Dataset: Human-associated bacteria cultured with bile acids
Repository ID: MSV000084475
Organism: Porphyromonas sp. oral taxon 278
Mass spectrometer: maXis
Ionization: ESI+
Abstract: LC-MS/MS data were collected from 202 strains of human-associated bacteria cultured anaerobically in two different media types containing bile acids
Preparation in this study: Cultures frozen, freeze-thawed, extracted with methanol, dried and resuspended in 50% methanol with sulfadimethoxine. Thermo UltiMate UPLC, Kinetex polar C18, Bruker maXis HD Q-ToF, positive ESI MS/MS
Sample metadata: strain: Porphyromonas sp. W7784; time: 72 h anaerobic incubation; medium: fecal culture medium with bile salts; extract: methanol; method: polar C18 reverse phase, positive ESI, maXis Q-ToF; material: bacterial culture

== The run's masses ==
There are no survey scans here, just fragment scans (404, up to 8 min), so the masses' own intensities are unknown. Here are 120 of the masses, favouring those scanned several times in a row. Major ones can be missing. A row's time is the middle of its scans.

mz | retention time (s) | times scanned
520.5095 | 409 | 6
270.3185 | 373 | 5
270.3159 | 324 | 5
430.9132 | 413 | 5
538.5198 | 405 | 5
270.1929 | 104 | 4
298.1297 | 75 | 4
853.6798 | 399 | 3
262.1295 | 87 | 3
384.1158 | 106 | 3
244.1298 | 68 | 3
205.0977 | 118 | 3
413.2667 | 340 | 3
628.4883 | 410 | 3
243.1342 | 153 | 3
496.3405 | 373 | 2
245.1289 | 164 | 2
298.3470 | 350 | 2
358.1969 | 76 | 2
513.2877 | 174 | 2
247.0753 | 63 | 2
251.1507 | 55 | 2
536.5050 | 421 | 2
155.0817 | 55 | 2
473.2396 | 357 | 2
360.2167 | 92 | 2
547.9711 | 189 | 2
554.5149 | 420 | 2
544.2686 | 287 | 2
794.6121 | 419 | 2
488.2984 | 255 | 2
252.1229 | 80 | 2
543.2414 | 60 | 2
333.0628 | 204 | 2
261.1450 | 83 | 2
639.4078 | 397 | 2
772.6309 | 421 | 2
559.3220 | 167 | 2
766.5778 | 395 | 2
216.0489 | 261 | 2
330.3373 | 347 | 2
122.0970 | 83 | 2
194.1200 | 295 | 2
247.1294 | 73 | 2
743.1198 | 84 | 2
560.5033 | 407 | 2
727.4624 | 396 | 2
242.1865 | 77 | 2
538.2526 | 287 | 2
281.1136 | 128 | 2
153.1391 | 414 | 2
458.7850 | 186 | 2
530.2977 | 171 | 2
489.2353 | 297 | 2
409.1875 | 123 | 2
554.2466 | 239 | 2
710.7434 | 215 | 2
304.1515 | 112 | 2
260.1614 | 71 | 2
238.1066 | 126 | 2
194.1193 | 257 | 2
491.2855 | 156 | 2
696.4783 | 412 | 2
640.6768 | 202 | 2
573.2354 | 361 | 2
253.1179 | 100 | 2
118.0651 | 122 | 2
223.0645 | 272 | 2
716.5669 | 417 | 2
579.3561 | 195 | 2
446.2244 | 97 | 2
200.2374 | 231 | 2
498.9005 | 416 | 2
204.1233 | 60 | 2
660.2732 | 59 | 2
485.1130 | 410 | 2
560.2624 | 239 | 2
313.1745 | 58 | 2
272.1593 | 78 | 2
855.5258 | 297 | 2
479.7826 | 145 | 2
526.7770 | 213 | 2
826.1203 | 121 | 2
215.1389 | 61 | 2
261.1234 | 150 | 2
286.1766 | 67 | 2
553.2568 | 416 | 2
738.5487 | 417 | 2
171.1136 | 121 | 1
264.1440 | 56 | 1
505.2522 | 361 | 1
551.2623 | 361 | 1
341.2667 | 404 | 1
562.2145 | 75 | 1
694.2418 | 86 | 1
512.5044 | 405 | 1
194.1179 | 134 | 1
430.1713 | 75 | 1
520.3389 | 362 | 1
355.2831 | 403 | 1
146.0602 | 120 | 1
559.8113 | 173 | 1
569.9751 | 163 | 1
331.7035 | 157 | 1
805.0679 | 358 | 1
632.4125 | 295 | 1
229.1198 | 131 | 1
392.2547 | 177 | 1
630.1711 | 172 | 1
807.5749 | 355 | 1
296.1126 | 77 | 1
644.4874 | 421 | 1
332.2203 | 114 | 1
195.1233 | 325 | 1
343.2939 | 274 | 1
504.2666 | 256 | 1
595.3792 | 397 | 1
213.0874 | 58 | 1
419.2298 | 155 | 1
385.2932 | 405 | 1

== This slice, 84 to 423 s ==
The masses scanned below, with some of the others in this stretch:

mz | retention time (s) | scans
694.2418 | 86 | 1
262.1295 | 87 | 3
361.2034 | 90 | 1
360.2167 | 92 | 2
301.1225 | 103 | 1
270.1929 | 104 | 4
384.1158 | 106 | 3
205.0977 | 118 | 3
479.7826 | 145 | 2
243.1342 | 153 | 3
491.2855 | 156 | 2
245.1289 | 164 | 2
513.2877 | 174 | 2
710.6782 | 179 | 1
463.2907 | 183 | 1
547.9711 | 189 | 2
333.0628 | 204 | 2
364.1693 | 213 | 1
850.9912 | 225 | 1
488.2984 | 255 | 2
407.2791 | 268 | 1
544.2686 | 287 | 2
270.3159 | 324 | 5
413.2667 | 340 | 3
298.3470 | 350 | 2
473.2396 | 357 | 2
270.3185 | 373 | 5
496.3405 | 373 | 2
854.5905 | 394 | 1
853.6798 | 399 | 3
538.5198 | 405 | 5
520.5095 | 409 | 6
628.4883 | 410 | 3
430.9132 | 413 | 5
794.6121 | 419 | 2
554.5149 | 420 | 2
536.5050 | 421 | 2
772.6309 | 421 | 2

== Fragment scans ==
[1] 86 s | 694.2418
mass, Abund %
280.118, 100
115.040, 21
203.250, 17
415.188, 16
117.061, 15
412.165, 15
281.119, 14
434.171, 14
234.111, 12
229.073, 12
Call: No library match. Formula: undetermined. Low-mass fragments fit 115.040 C5H7O3+.

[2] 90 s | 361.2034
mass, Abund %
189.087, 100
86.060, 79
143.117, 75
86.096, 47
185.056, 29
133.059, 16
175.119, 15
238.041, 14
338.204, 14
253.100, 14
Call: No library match. Formula: undetermined. Low-mass fragments fit 86.096 C5H12N+, 86.060 C4H8NO+.

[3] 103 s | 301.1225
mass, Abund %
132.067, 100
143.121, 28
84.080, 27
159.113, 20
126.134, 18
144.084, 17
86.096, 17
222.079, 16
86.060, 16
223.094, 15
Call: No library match. Formula: undetermined. Low-mass fragments fit 132.067 C5H10NO3+, 86.096 C5H12N+, 86.060 C4H8NO+, 84.080 C5H10N+.

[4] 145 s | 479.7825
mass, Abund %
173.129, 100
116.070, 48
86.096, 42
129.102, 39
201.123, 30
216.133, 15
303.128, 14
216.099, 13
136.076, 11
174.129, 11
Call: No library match. Formula: undetermined. Low-mass fragments fit 116.070 C5H10NO2+, 86.096 C5H12N+.

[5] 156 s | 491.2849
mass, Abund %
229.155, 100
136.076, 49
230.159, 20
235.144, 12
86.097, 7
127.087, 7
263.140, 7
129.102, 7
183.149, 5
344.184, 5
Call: Ion C25H39N4O6+, likely [M+H]+ of C25H38N4O6; structure open. Likely class: Carboxylic acids and derivatives.
Assigned peaks:
  86.097: C5H12N+
  127.087: C6H11N2O+
  129.102: C6H13N2O+
  136.076: C8H10NO+
  183.149: C10H19N2O+
  229.155: C11H21N2O3+
  235.144: C13H19N2O2+
  263.140: C14H19N2O3+
Ranked candidates for C25H38N4O6 [M+H]+:
  tyrosyl-l-valyl-l-prolyl-l-leucine, CC(C)CC(NC(=O)C1CCCN1C(=O)C(NC(=O)C(N)Cc1ccc(O)cc1)C(C)C)C(=O)O, p=0.36
  CCC(C)C(NC(=O)C1CCCN1C(=O)C(NC(=O)C(N)Cc1ccc(O)cc1)C(C)C)C(=O)O (in silico), p=0.10
  not listed, p=0.54

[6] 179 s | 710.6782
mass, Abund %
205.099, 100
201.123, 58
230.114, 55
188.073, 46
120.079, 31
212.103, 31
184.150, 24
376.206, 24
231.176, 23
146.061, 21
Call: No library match. Formula: undetermined.

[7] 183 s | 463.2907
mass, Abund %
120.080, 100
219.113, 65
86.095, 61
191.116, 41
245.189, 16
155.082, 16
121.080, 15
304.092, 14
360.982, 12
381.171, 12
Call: Ion formula C24H39N4O5+; adduct and structure open.
Assigned peaks:
  120.080: C8H10N+
  155.082: C7H11N2O2+
  219.113: C12H15N2O2+
  245.189: C15H23N3+•
Ranked candidates for C24H38N4O5 [M+H]+:
  CCC(C)C(NC(=O)C(C)NC(=O)C(N)Cc1ccccc1)C(=O)NC(CC(C)C)C(=O)O, p=0.06
  CC(C)CC(NC(=O)C(CC(C)C)NC(=O)C(C)NC(=O)C(N)Cc1ccccc1)C(=O)O (in silico), p=0.04
  not listed, p=0.90

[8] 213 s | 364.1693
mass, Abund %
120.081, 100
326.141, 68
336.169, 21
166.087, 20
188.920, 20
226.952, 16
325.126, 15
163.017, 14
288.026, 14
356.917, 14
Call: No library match. Formula: undetermined. Low-mass fragments fit 120.081 C8H10N+.

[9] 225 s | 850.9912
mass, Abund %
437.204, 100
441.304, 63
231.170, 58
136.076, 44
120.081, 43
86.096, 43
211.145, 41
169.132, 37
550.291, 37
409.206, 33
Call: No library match. Formula: undetermined. Low-mass fragments fit 136.076 C8H10NO+, 120.081 C8H10N+, 86.096 C5H12N+.

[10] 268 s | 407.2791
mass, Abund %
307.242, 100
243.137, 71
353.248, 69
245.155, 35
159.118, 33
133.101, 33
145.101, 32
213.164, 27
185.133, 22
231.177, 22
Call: Ion formula C24H39O5+; adduct and structure open. Likely class: Steroids and steroid derivatives.
Assigned peaks:
  133.101: C10H13+
  145.101: C11H13+
  185.133: C14H17+
  213.164: C16H21+
  245.155: C16H21O2+
  307.242: C23H31+
  353.248: C24H33O2+ loss of 3 H2O
Ranked candidates for C24H38O5 [M+H]+:
  3-alpha-7-beta-12-keto, CC(CCC(=O)O)C1CCC2C3C(O)CC4CC(O)CCC4(C)C3CC(=O)C12C, p=0.28
  3beta,7alpha,12alpha-Trihydroxychol-5-en-24-oic Acid, CC(CCC(=O)O)C1CCC2C3C(O)C=C4CC(O)CCC4(C)C3CC(O)C12C, p=0.06
  not listed, p=0.66

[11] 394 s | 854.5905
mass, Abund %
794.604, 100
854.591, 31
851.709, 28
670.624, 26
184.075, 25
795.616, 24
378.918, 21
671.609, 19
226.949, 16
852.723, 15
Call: Tentatively the lipid PS 41:4 (C47H84NO10P, [M+H]+).

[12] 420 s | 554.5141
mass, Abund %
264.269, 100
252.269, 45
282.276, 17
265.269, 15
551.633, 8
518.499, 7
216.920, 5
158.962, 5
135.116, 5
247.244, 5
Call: Ion C34H68NO4+, likely [M+H]+ of C34H67NO4; structure open.
Assigned peaks:
  135.116: C10H15+
  247.244: C18H31+
  252.269: C17H34N+
  264.269: C18H34N+

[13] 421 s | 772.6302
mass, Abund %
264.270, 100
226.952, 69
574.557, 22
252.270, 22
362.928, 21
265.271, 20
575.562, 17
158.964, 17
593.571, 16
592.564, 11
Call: Ion C44H86NO9+, likely [M+H]+ of C44H85NO9; structure open. Likely class: Fatty Acyls.
Assigned peaks:
  252.270: C17H34N+
  264.270: C18H34N+
  574.557: C38H72NO2+
  592.564: C38H74NO3+

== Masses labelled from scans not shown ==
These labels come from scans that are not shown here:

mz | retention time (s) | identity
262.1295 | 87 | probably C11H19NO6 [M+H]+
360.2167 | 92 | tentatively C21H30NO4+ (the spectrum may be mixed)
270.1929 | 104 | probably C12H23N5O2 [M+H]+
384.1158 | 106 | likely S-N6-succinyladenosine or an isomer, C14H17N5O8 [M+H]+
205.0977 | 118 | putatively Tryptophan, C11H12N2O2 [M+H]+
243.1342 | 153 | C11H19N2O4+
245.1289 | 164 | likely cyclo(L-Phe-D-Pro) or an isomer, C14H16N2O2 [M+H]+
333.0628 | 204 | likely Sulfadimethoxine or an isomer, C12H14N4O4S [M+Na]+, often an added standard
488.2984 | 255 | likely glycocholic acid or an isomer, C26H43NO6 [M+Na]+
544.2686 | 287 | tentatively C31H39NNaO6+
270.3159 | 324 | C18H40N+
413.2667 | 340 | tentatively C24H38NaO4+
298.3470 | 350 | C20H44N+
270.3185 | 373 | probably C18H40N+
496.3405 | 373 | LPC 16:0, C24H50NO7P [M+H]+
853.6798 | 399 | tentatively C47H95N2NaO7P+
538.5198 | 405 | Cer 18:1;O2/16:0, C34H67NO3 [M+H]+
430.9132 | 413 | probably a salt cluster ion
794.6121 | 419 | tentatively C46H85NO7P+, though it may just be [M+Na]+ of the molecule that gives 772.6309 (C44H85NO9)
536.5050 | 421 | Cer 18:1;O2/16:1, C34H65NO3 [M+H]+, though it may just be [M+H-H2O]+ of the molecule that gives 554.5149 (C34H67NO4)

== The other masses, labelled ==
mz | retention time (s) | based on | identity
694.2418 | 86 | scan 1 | not assigned
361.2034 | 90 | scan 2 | not assigned
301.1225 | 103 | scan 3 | not assigned
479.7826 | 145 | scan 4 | not assigned
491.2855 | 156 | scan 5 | probably C25H38N4O6 [M+H]+
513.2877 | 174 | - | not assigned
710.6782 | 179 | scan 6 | not assigned
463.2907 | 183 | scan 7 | C24H39N4O5+
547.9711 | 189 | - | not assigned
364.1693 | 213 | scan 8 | not assigned
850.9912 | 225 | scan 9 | not assigned
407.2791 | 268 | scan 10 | C24H39O5+
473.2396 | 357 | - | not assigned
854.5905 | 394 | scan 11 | tentatively PS 41:4, C47H84NO10P [M+H]+
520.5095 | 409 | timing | probably [M+H-H2O]+ of the molecule that gives 538.5198 (Cer 18:1;O2/16:0)
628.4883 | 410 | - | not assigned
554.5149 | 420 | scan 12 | probably C34H67NO4 [M+H]+
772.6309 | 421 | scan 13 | probably C44H85NO9 [M+H]+

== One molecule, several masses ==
- At 405 s, 2 masses probably come from one molecule, Cer 18:1;O2/16:0 (C34H67NO3): 538.5198 [M+H]+ and 520.5095 [M+H-H2O]+.